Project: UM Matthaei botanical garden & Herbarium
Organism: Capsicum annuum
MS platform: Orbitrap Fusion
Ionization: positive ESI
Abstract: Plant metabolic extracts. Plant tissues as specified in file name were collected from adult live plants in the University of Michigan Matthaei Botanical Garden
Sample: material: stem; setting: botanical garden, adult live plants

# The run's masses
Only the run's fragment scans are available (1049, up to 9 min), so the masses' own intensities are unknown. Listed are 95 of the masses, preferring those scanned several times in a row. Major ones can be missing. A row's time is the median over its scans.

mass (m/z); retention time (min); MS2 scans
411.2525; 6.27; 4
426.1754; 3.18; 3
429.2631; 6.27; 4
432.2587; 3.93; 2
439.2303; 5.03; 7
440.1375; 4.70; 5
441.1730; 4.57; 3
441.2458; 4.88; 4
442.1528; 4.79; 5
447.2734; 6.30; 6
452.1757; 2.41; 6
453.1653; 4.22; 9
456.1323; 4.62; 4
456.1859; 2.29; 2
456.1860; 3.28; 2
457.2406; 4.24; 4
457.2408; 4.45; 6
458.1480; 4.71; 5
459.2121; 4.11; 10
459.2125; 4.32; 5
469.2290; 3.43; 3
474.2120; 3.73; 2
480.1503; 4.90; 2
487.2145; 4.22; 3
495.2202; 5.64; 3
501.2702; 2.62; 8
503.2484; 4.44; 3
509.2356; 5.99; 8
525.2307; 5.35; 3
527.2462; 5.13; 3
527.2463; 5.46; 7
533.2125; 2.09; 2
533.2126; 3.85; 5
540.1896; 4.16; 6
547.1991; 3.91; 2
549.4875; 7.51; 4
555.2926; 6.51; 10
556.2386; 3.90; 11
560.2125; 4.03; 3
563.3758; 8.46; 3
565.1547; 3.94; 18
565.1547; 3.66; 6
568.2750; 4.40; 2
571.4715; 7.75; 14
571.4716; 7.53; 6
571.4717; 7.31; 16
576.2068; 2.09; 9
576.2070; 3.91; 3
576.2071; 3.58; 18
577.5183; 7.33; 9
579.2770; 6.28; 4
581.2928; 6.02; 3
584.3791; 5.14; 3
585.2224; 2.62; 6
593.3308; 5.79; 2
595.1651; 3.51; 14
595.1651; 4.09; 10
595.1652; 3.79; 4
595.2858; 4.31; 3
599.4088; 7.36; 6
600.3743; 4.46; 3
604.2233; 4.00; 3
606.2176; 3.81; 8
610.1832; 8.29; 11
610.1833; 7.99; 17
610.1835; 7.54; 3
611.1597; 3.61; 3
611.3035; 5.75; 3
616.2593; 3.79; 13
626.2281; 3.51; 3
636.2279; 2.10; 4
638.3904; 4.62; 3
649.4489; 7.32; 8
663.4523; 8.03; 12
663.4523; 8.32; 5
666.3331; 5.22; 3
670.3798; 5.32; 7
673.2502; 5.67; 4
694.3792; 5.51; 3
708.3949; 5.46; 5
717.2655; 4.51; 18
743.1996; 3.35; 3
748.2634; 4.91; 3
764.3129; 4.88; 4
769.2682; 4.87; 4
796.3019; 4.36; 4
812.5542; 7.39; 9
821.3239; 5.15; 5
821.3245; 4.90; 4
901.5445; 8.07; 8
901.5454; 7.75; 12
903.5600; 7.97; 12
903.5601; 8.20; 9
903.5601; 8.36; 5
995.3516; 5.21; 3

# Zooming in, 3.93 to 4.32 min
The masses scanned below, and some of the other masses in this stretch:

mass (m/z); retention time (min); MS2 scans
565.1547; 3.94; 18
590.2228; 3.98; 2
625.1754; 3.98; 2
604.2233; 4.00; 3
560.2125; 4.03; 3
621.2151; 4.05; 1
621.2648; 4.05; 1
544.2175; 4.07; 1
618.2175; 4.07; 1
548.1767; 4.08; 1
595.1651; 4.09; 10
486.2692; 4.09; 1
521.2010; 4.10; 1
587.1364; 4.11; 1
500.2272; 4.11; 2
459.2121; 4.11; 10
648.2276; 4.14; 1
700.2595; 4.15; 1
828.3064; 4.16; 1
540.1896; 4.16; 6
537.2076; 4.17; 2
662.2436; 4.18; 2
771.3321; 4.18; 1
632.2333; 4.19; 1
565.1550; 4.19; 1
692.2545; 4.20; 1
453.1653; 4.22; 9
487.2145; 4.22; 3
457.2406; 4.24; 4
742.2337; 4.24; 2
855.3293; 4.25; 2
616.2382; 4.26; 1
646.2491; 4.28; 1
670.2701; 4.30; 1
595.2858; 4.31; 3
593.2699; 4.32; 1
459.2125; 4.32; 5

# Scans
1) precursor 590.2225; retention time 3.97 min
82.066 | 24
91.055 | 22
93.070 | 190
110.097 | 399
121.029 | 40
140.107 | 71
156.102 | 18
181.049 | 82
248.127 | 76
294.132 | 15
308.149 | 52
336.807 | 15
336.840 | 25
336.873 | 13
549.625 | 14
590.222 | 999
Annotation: Best ion formula, uncertain: C29H36NO12+. Another ion of the same compound would help confirm this.
Peak assignments: 590.222 = C29H36NO12+ precursor; 308.149 = C16H22NO5+; 248.127 = C14H18NO3+; 181.049 = C9H9O4+; 156.102 = C8H14NO2+; 140.107 = C8H14NO+; 121.029 = C7H5O2+; 110.097 = C7H12N+; 93.070 = C7H9+; 91.055 = C7H7+; 82.066 = C5H8N+

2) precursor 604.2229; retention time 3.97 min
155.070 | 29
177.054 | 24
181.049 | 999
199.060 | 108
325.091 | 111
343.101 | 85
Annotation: C26H38NO15+; most likely C26H34O15 as [M+NH4]+. No structure assigned.
Structure candidates for C26H34O15 [M+NH4]+, most likely first: COc1cc(C(=O)OCC2OC(OC(CO)C(O)c3cc(OC)c(O)c(OC)c3)C(O)C(O)C2O)cc(OC)c1O 0.45; COc1cc(C(=O)OCC2OC(Oc3c(OC)cc(C(O)C(O)CO)cc3OC)C(O)C(O)C2O)cc(OC)c1O (in silico) 0.10; none of these 0.45
Peak assignments: 343.101 = C15H19O9+; 325.091 = C15H17O8+; 199.060 = C9H11O5+; 181.049 = C9H9O4+

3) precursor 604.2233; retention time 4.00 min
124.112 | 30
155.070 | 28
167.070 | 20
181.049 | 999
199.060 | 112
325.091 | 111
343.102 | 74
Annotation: C26H38NO15+; most likely C26H34O15 as [M+NH4]+. No structure assigned.
Structure candidates for C26H34O15 [M+NH4]+, most likely first: COc1cc(C(=O)OCC2OC(OC(CO)C(O)c3cc(OC)c(O)c(OC)c3)C(O)C(O)C2O)cc(OC)c1O 0.45; COc1cc(C(=O)OCC2OC(Oc3c(OC)cc(C(O)C(O)CO)cc3OC)C(O)C(O)C2O)cc(OC)c1O (in silico) 0.10; none of these 0.45
Peak assignments: 343.102 = C15H19O9+; 325.091 = C15H17O8+; 199.060 = C9H11O5+; 181.049 = C9H9O4+

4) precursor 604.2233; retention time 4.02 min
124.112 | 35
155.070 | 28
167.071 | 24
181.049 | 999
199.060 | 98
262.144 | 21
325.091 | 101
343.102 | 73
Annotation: C26H38NO15+; most likely C26H34O15 as [M+NH4]+. No structure assigned.
Structure candidates for C26H34O15 [M+NH4]+, most likely first: COc1cc(C(=O)OCC2OC(OC(CO)C(O)c3cc(OC)c(O)c(OC)c3)C(O)C(O)C2O)cc(OC)c1O 0.45; COc1cc(C(=O)OCC2OC(Oc3c(OC)cc(C(O)C(O)CO)cc3OC)C(O)C(O)C2O)cc(OC)c1O (in silico) 0.10; none of these 0.45
Peak assignments: 343.102 = C15H19O9+; 325.091 = C15H17O8+; 199.060 = C9H11O5+; 181.049 = C9H9O4+

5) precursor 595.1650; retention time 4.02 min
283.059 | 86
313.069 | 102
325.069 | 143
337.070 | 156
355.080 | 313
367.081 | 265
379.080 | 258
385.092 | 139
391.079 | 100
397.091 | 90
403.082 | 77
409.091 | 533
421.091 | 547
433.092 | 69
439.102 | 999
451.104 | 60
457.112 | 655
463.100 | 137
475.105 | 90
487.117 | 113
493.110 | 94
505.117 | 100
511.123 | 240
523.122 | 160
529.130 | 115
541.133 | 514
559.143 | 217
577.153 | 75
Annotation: The ion is C27H31O15+.
Peak assignments: 577.153 = C27H29O14+ (loss of H2O); 559.143 = C27H27O13+ (loss of 2 H2O); 541.133 = C27H25O12+ (loss of 3 H2O); 523.122 = C27H23O11+; 511.123 = C26H23O11+; 505.117 = C20H25O15+ (loss of C7H6); 457.112 = C23H21O10+ (loss of C4H10O5); 451.104 = C24H19O9+; 433.092 = C24H17O8+; 397.091 = C21H17O8+ (loss of C6H14O7); 385.092 = C20H17O8+; 367.081 = C20H15O7+; 355.080 = C19H15O7+; 337.070 = C19H13O6+; 325.069 = C18H13O6+

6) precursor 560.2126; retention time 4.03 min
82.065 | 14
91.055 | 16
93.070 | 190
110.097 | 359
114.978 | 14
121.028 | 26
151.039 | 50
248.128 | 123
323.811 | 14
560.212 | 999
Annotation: Tentative formulas, best first: C28H34NO11+, score 0.80. If C28H34NO11+: peaks explained: 248.128 C14H18NO3+, 151.039 C8H7O3+, 121.028 C7H5O2+, 110.097 C7H12N+, 93.070 C7H9+, 91.055 C7H7+, 82.065 C5H8N+.

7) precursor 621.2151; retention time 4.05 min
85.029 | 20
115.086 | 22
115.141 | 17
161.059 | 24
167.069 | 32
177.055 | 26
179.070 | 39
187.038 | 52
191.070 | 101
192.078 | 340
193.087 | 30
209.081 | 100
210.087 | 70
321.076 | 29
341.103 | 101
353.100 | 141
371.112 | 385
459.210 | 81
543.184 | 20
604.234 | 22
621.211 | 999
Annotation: Best ion formula, uncertain: C28H38NaO14+.
Peak assignments: 621.211 = C28H38NaO14+ precursor; 371.112 = C20H19O7+; 353.100 = C18H18NaO6+; 321.076 = C19H13O5+; 209.081 = C11H13O4+; 193.087 = C11H13O3+; 192.078 = C11H12O3+•; 191.070 = C11H11O3+; 187.038 = C11H7O3+; 179.070 = C10H11O3+; 177.055 = C10H9O3+; 167.069 = C7H12NaO3+; 161.059 = C10H9O2+; 85.029 = C4H5O2+

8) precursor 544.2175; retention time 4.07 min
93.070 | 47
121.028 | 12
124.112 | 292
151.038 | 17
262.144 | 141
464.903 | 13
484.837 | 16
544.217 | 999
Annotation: Tentative formulas, best first: C28H34NO10+, score 0.83. If C28H34NO10+: fragment formulas: 262.144 C15H20NO3+, 151.038 C8H7O3+, 124.112 C8H14N+, 121.028 C7H5O2+, 93.070 C7H9+.

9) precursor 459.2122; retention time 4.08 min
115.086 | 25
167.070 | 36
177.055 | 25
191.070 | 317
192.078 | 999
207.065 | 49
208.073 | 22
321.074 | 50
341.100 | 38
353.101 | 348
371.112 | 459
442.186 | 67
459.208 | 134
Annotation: Best ion formula, uncertain: C24H31N2O7+.
Peak assignments: 459.208 = C24H31N2O7+ precursor; 442.186 = C24H28NO7+ (loss of NH3); 371.112 = C20H19O7+ (loss of C4H12N2); 207.065 = C11H11O4+; 192.078 = C11H12O3+•; 191.070 = C11H11O3+

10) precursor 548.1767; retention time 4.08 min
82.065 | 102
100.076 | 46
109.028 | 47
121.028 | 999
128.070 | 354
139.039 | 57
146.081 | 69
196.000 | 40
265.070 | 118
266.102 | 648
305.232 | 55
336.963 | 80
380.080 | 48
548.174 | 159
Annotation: Best ion formula, uncertain: C26H30NO12+. A better scan would help confirm this.
Peak assignments: 548.174 = C26H30NO12+ precursor; 266.102 = C13H16NO5+; 265.070 = C13H13O6+; 139.039 = C7H7O3+; 121.028 = C7H5O2+; 109.028 = C6H5O2+

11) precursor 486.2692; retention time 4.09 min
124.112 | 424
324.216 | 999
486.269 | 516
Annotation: Best ion formula, uncertain: C24H40NO9+.
Peak assignments: 486.269 = C24H40NO9+ precursor; 324.216 = C18H30NO4+ (loss of C6H10O5); 124.112 = C8H14N+

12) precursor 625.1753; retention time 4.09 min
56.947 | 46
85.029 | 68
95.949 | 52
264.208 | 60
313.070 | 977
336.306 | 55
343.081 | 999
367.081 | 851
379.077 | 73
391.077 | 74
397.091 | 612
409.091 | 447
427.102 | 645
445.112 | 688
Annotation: The ion is C28H33O16+.
Peak assignments: 445.112 = C22H21O10+ (loss of C6H12O6); 427.102 = C22H19O9+ (loss of C6H14O7); 397.091 = C21H17O8+; 367.081 = C20H15O7+; 343.081 = C18H15O7+; 313.070 = C17H13O6+; 85.029 = C4H5O2+

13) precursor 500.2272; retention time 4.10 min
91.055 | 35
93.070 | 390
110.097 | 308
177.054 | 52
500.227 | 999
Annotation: Best ion formula, uncertain: C27H34NO8+.
Peak assignments: 500.227 = C27H34NO8+ precursor; 177.054 = C10H9O3+; 110.097 = C7H12N+; 93.070 = C7H9+; 91.055 = C7H7+

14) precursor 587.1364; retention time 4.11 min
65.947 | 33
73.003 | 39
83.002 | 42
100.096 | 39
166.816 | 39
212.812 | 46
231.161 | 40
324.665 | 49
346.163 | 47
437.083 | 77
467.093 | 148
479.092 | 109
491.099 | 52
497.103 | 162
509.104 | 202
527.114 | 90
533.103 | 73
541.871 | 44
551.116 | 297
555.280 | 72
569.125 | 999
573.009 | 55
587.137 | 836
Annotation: [M+Na]+ of C26H28O14; best candidate, uncertain: Schaftoside, O=c1cc(-c2ccc(O)cc2)oc2c(C3OCC(O)C(O)C3O)c(O)c(C3OC(CO)C(O)C(O)C3O)c(O)c12. Likely class: Flavonoids.
Structure candidates for C26H28O14 [M+Na]+, most likely first: Schaftoside, O=c1cc(-c2ccc(O)cc2)oc2c(C3OCC(O)C(O)C3O)c(O)c(C3OC(CO)C(O)C(O)C3O)c(O)c12 0.60; Isoschaftoside, O=c1cc(-c2ccc(O)cc2)oc2c(C3OC(CO)C(O)C(O)C3O)c(O)c(C3OCC(O)C(O)C3O)c(O)c12 0.11; COc1ccc(-c2cc(=O)c3c(O)c(C4OCC(O)C(O)C4O)c(O)c(C4OCC(O)C(O)C4O)c3o2)cc1O 0.03; none of these 0.26
Peak assignments: 587.137 = C26H28NaO14+ precursor; 569.125 = C26H26NaO13+ (loss of H2O); 527.114 = C24H24NaO12+ (loss of C2H4O2); 509.104 = C24H22NaO11+ (loss of C2H6O3); 497.103 = C23H22NaO11+ (loss of C3H6O3); 467.093 = C22H20NaO10+ (loss of C4H8O4); 437.083 = C21H18NaO9+ (loss of C5H10O5)

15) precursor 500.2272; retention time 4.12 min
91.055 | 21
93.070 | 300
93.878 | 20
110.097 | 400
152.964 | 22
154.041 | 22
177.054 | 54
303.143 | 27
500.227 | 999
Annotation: Best ion formula, uncertain: C27H34NO8+.
Peak assignments: 500.227 = C27H34NO8+ precursor; 303.143 = C14H23O7+ (loss of C13H11NO); 177.054 = C10H9O3+; 110.097 = C7H12N+; 93.070 = C7H9+; 91.055 = C7H7+

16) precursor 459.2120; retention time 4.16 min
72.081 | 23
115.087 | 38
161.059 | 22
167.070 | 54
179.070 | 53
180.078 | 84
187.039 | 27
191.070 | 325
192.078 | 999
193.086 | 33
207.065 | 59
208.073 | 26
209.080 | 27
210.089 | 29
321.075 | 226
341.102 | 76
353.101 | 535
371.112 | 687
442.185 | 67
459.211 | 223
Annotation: Best ion formula, uncertain: C24H31N2O7+.
Peak assignments: 459.211 = C24H31N2O7+ precursor; 442.185 = C24H28NO7+ (loss of NH3); 371.112 = C20H19O7+ (loss of C4H12N2); 341.102 = C19H17O6+ (loss of C5H14N2O); 207.065 = C11H11O4+; 192.078 = C11H12O3+•; 191.070 = C11H11O3+; 179.070 = C10H11O3+; 167.070 = C9H11O3+

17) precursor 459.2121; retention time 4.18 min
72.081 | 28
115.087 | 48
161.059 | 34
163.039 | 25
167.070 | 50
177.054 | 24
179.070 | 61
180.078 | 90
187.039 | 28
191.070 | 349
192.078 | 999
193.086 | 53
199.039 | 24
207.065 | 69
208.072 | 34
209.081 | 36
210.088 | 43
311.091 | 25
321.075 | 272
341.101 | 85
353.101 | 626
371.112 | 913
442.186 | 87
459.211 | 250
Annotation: Best ion formula, uncertain: C24H31N2O7+.
Peak assignments: 459.211 = C24H31N2O7+ precursor; 442.186 = C24H28NO7+ (loss of NH3); 371.112 = C20H19O7+ (loss of C4H12N2); 341.101 = C19H17O6+ (loss of C5H14N2O); 207.065 = C11H11O4+; 193.086 = C11H13O3+; 192.078 = C11H12O3+•; 191.070 = C11H11O3+; 179.070 = C10H11O3+; 167.070 = C9H11O3+; 115.087 = C5H11N2O+

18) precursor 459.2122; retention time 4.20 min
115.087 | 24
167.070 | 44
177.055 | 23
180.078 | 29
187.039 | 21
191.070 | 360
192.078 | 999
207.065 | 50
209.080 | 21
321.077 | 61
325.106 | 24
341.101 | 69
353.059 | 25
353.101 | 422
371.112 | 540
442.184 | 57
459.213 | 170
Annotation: Best ion formula, uncertain: C24H31N2O7+.
Peak assignments: 459.213 = C24H31N2O7+ precursor; 442.184 = C24H28NO7+ (loss of NH3); 371.112 = C20H19O7+ (loss of C4H12N2); 341.101 = C19H17O6+ (loss of C5H14N2O); 207.065 = C11H11O4+; 192.078 = C11H12O3+•; 191.070 = C11H11O3+; 167.070 = C9H11O3+

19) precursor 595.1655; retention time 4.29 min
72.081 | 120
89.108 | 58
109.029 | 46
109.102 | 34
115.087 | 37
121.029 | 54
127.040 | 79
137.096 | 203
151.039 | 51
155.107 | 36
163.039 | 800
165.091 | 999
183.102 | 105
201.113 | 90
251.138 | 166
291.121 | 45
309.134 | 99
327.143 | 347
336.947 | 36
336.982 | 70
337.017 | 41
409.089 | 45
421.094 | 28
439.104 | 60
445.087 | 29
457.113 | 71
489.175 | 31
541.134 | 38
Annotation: Best ion formula, uncertain: C27H31O15+.
Peak assignments: 457.113 = C23H21O10+ (loss of C4H10O5); 327.143 = C16H23O7+; 309.134 = C16H21O6+; 201.113 = C10H17O4+; 183.102 = C10H15O3+; 165.091 = C10H13O2+; 163.039 = C9H7O3+; 151.039 = C8H7O3+; 137.096 = C9H13O+; 127.040 = C6H7O3+; 121.029 = C7H5O2+; 109.029 = C6H5O2+

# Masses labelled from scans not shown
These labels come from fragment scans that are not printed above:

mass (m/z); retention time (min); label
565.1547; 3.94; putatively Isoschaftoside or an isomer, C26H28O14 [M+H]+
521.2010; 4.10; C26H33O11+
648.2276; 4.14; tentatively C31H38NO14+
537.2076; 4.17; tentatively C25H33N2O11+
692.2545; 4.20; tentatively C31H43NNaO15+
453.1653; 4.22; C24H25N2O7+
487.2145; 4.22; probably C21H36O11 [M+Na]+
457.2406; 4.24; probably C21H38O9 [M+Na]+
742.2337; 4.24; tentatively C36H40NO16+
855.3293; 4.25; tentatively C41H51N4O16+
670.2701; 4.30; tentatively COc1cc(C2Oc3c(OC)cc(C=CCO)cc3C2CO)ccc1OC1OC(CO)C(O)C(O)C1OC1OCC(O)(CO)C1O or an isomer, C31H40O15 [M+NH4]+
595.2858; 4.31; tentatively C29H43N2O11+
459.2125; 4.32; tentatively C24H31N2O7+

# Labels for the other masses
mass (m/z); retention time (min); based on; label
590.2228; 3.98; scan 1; tentatively C29H36NO12+
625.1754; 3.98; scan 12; C28H33O16+
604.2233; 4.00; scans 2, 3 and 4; probably C26H34O15 [M+NH4]+
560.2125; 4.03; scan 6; no label
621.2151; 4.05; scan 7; tentatively C28H38NaO14+
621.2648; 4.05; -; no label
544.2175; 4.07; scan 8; no label
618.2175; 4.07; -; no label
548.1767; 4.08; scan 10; tentatively C26H30NO12+
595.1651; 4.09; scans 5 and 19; C27H31O15+
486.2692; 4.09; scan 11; tentatively C24H40NO9+
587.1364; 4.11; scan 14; tentatively Schaftoside, C26H28O14 [M+Na]+
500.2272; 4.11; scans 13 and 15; tentatively C27H34NO8+
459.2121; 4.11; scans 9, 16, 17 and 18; tentatively C24H31N2O7+
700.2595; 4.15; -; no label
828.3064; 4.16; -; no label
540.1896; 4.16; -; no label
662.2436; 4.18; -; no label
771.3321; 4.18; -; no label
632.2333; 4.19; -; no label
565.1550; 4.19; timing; probably [M+H]+ of the molecule that gives 587.1364 (tentatively Schaftoside)
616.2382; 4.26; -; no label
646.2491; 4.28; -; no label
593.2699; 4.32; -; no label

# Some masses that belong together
- At 4.11 min, 2 masses probably come from one molecule, tentatively Schaftoside (C26H28O14): 587.1364 [M+Na]+ and 565.1550 [M+H]+.